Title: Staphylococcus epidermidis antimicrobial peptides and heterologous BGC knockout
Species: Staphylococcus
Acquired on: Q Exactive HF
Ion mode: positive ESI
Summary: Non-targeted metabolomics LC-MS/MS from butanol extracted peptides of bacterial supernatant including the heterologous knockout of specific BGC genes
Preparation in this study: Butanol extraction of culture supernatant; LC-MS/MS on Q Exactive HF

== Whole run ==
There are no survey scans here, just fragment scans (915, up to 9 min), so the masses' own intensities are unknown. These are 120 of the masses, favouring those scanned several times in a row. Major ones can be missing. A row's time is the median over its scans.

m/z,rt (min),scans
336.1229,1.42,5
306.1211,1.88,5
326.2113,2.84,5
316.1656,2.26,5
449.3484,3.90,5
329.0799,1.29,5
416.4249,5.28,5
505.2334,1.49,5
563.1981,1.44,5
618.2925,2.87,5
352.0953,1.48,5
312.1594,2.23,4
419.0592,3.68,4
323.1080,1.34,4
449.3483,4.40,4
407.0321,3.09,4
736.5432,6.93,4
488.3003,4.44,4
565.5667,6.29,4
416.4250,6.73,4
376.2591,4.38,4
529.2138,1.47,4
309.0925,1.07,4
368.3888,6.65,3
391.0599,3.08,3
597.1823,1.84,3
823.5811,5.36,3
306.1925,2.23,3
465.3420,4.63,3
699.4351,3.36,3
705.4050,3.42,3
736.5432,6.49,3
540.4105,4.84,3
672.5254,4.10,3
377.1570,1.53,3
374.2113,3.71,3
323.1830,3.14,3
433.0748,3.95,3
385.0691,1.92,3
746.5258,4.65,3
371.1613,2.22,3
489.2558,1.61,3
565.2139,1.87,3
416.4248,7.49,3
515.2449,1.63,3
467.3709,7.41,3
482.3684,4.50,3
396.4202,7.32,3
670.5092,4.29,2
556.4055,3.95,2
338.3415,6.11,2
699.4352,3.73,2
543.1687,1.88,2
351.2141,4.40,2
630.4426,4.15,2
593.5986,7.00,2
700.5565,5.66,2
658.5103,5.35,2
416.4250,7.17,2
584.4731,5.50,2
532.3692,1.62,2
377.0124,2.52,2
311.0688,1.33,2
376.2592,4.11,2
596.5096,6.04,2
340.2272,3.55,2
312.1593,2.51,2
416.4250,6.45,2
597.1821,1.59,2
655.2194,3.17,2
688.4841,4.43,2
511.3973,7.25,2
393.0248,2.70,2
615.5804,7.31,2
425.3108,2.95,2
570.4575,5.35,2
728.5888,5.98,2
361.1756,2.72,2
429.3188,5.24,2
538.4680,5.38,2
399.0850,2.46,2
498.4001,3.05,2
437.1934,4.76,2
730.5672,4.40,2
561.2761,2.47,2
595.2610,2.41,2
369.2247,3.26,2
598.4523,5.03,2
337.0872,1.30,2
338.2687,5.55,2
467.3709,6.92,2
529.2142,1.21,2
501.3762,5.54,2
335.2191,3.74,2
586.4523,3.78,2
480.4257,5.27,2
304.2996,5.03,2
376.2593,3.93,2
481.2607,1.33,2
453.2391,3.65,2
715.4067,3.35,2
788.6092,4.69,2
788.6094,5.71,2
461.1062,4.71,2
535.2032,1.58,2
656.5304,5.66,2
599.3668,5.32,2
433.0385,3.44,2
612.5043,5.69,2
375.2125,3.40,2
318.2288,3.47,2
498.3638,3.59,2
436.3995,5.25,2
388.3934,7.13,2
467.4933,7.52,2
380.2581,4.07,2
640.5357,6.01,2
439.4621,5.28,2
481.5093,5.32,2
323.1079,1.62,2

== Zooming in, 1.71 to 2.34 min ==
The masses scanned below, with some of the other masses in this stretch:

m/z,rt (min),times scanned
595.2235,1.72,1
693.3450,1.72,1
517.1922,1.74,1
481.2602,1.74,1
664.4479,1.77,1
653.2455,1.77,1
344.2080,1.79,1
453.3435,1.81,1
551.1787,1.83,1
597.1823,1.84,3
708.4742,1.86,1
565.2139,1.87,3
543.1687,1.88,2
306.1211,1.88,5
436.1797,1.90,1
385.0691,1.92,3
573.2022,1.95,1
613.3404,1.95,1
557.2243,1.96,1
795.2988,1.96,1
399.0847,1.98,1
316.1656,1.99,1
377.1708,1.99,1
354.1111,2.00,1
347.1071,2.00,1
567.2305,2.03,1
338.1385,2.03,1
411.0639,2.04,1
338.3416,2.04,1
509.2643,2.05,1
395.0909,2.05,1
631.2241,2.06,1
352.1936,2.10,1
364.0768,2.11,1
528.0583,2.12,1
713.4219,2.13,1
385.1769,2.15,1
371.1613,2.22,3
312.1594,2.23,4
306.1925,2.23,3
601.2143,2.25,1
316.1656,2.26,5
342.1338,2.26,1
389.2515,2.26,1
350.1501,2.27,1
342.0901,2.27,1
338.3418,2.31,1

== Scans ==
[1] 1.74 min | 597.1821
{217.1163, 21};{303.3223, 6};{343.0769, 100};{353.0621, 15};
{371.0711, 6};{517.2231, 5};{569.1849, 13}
Formula candidates: C24H35N2NaO12P+, score 0.09.

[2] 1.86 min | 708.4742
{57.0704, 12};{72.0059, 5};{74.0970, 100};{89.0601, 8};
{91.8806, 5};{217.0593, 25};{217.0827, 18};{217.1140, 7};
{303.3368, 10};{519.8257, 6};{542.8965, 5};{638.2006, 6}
Small ions: 89.0601 C4H9O2+, 74.0970 C4H12N+, 57.0704 C4H9+.

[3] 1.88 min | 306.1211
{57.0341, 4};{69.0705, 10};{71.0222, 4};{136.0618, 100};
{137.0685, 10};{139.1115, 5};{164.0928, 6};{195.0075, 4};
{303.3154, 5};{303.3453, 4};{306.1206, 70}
Small ions: 136.0618 C5H6N5+, 69.0705 C5H9+.

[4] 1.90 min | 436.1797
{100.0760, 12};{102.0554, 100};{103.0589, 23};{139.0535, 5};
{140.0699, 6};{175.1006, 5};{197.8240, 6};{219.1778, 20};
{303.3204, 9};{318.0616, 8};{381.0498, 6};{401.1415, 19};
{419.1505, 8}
Formula candidates: C22H30NO6S+, score 0.10. Small ions: 102.0554 C4H8NO2+, 100.0760 C5H10NO+.

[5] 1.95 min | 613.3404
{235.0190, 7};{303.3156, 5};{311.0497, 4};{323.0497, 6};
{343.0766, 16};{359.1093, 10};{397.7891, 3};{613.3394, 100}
Composition C26H54NaO14+; not identified further. Another ion of the same compound would help confirm this.

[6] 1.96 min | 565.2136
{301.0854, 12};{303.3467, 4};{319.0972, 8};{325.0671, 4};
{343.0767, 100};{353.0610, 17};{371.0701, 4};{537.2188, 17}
Unknown.

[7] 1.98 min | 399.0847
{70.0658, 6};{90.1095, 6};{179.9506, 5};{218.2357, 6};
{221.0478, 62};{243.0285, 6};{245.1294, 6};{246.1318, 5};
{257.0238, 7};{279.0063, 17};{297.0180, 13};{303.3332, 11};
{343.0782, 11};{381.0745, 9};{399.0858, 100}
Tentative composition C16H22Cl2N2NaO4+.
Fragment ions:
399.0858 C16H22Cl2N2NaO4+ (precursor)
381.0745 C16H20Cl2N2NaO3+ (loss of H2O)
297.0180 C11H12Cl2N2NaO2+
279.0063 C11H10Cl2N2NaO+
245.1294 C14H17N2O2+
70.0658 C4H8N+

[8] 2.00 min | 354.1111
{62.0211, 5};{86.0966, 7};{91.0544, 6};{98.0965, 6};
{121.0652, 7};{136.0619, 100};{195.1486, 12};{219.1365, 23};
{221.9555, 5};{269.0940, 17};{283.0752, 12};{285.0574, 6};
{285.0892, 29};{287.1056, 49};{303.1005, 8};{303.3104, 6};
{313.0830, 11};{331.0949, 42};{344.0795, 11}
Small ions: 136.0619 C5H6N5+, 121.0652 C8H9O+, 98.0965 C6H12N+, 91.0544 C7H7+, 86.0966 C5H12N+.

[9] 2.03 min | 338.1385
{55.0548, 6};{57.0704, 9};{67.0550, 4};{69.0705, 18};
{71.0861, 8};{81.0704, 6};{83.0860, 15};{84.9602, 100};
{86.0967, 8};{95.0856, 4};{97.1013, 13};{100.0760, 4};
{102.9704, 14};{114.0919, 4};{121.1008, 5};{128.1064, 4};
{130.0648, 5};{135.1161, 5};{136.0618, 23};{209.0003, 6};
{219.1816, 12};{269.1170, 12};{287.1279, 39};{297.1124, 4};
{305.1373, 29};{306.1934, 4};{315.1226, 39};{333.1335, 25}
Small ions: 136.0618 C5H6N5+, 97.1013 C7H13+, 86.0967 C5H12N+, 83.0860 C6H11+, 81.0704 C6H9+, 71.0861 C5H11+, 69.0705 C5H9+, 57.0704 C4H9+, 55.0548 C4H7+.

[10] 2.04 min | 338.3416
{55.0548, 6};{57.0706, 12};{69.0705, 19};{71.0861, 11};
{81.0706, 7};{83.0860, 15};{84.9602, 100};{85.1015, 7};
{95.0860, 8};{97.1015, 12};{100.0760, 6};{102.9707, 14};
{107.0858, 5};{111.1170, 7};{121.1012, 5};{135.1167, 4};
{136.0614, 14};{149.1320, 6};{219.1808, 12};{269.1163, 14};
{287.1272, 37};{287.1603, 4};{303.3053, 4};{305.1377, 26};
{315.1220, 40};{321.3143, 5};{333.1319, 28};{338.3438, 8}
Tentative composition C22H44NO+. Some main peaks are unassigned, so the spectrum may be mixed.

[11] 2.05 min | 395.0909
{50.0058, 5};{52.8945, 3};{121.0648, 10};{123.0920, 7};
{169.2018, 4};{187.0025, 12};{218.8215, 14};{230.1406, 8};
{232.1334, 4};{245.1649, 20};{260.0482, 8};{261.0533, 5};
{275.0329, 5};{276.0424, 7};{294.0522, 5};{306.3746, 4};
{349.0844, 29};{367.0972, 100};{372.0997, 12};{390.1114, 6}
Losses from the precursor: CO to 367.0972. Small ions: 123.0920 C7H11N2+, 121.0648 C8H9O+.

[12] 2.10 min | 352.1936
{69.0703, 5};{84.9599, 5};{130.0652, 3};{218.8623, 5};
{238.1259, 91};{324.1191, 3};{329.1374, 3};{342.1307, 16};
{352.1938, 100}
Formula candidates: C19H30NO3S+, score 0.53. Top candidate: [M+H]+ of C19H29NO3S. Under C19H30NO3S+: assigned product ions: 238.1259 C13H20NOS+, 69.0703 C5H9+.

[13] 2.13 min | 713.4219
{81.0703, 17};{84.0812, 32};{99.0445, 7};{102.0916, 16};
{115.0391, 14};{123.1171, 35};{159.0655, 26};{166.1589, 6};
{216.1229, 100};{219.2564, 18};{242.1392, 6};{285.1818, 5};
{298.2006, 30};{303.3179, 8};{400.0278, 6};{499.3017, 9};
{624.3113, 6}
Tentative composition C36H61N2O12+.
Fragment ions:
499.3017 C25H43N2O8+
285.1818 C14H25N2O4+
242.1392 C12H20NO4+
216.1229 C10H18NO4+
166.1589 C11H20N+
159.0655 C7H11O4+
123.1171 C9H15+
115.0391 C5H7O3+
102.0916 C5H12NO+
99.0445 C5H7O2+
84.0812 C5H10N+
81.0703 C6H9+

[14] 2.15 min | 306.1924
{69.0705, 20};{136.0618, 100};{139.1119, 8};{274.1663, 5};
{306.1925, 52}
Formula candidates: C15H24N5O2+, score 0.70. Top candidate: [M+H]+ of C15H23N5O2. Under C15H24N5O2+: assigned product ions: 274.1663 C14H20N5O+, 139.1119 C9H15O+, 136.0618 C5H6N5+, 69.0705 C5H9+.

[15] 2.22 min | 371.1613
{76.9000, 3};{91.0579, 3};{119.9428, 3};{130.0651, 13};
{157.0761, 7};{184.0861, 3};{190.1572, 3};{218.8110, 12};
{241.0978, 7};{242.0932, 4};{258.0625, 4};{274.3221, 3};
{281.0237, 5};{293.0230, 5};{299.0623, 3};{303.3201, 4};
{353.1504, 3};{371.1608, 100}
Tentative composition C21H19N6O+.

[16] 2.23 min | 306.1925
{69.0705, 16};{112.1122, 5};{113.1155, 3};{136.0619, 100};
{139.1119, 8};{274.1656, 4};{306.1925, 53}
Formula candidates: C15H24N5O2+, score 0.32. Small ions: 139.1119 C9H15O+, 136.0619 C5H6N5+, 69.0705 C5H9+.

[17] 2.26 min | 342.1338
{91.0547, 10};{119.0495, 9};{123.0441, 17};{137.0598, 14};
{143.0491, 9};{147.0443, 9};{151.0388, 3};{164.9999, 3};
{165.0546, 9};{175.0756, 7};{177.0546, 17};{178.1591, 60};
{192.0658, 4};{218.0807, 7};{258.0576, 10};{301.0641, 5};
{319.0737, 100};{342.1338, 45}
Small ions: 143.0491 C10H7O+, 123.0441 C7H7O2+, 91.0547 C7H7+.

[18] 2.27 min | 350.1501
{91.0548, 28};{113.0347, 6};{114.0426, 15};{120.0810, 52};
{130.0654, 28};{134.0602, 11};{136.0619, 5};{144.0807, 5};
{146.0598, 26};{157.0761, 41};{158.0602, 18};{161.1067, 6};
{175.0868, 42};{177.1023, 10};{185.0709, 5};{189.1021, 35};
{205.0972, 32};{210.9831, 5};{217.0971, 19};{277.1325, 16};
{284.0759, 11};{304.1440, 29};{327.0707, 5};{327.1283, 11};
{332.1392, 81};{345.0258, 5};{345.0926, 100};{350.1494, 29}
Ion C20H20N3O3+, likely [M+H]+ of C20H19N3O3; structure open.
Possible structures for C20H19N3O3 [M+H]+ (probability):
O=C1NC(Cc2ccccc2)C(=O)N2C1CC1(O)c3ccccc3NC21 0.44
not listed 0.56
Fragment ions:
350.1494 C20H20N3O3+ (precursor)
332.1392 C20H18N3O2+ (loss of H2O)
217.0971 C12H13N2O2+
205.0972 C11H13N2O2+
189.1021 C11H13N2O+
185.0709 C11H9N2O+
177.1023 C10H13N2O+
175.0868 C10H11N2O+
161.1067 C10H13N2+
158.0602 C10H8NO+
157.0761 C10H9N2+
146.0598 C9H8NO+
144.0807 C10H10N+
134.0602 C8H8NO+
130.0654 C9H8N+
120.0810 C8H10N+
113.0347 C4H5N2O2+
91.0548 C7H7+

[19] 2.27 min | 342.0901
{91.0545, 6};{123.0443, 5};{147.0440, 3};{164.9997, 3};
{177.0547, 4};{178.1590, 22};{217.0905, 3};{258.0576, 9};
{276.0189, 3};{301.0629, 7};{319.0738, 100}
Small ions: 123.0443 C7H7O2+, 91.0545 C7H7+.

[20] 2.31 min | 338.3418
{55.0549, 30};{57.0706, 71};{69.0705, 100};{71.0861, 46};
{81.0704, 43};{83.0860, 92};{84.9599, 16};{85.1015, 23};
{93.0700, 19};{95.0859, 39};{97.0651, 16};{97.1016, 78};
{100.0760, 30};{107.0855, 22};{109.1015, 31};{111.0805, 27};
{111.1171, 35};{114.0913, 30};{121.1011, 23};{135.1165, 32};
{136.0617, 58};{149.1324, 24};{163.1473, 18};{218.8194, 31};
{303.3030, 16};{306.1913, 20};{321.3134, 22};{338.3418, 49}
Likely the lipid FA 22:1 amide (C22H43NO, [M+H]+).
Fragment ions:
338.3418 C22H44NO+ (precursor)
149.1324 C11H17+
135.1165 C10H15+
121.1011 C9H13+
114.0913 C6H12NO+
111.1171 C8H15+
111.0805 C7H11O+
109.1015 C8H13+
107.0855 C8H11+
100.0760 C5H10NO+
97.1016 C7H13+
97.0651 C6H9O+
95.0859 C7H11+
93.0700 C7H9+
85.1015 C6H13+
83.0860 C6H11+
81.0704 C6H9+
71.0861 C5H11+
69.0705 C5H9+
57.0706 C4H9+
55.0549 C4H7+

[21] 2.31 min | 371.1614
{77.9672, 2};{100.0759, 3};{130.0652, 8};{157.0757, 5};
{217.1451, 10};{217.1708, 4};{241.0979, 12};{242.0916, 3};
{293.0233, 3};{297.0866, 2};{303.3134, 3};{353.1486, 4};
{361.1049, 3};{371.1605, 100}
Tentative composition C21H19N6O+. A better scan would help confirm this.

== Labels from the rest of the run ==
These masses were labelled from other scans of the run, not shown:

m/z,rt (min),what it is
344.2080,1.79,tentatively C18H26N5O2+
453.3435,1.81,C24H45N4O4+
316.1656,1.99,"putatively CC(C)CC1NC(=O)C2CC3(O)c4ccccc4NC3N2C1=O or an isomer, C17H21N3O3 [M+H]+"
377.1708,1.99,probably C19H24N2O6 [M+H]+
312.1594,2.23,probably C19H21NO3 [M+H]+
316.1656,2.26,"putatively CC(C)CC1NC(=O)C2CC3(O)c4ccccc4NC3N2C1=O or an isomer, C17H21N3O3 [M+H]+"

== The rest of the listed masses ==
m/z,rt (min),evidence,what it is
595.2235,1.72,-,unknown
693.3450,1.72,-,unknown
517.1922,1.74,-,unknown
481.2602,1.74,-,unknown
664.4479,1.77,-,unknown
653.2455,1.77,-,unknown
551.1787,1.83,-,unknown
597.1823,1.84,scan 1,unknown
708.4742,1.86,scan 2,unknown
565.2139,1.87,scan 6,unknown
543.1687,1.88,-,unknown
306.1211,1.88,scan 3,unknown
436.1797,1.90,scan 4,unknown
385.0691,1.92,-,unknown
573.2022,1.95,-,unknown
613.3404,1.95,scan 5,probably C26H54NaO14+
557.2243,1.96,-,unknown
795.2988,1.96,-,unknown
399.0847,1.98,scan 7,tentatively C16H22Cl2N2NaO4+
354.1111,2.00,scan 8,unknown
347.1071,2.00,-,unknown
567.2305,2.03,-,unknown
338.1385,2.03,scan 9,unknown
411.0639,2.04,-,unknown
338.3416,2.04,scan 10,tentatively C22H44NO+ (the spectrum may be mixed)
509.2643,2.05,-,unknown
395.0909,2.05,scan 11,unknown
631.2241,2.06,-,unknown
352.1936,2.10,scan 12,unknown
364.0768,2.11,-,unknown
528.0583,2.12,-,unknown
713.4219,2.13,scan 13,tentatively C36H61N2O12+
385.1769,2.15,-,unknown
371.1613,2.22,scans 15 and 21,tentatively C21H19N6O+
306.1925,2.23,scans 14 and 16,unknown
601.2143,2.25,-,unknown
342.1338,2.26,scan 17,unknown
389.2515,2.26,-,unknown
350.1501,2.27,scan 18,probably C20H19N3O3 [M+H]+
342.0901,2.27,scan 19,unknown
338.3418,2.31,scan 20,"likely FA 22:1 amide, C22H43NO [M+H]+, usually a lab contaminant"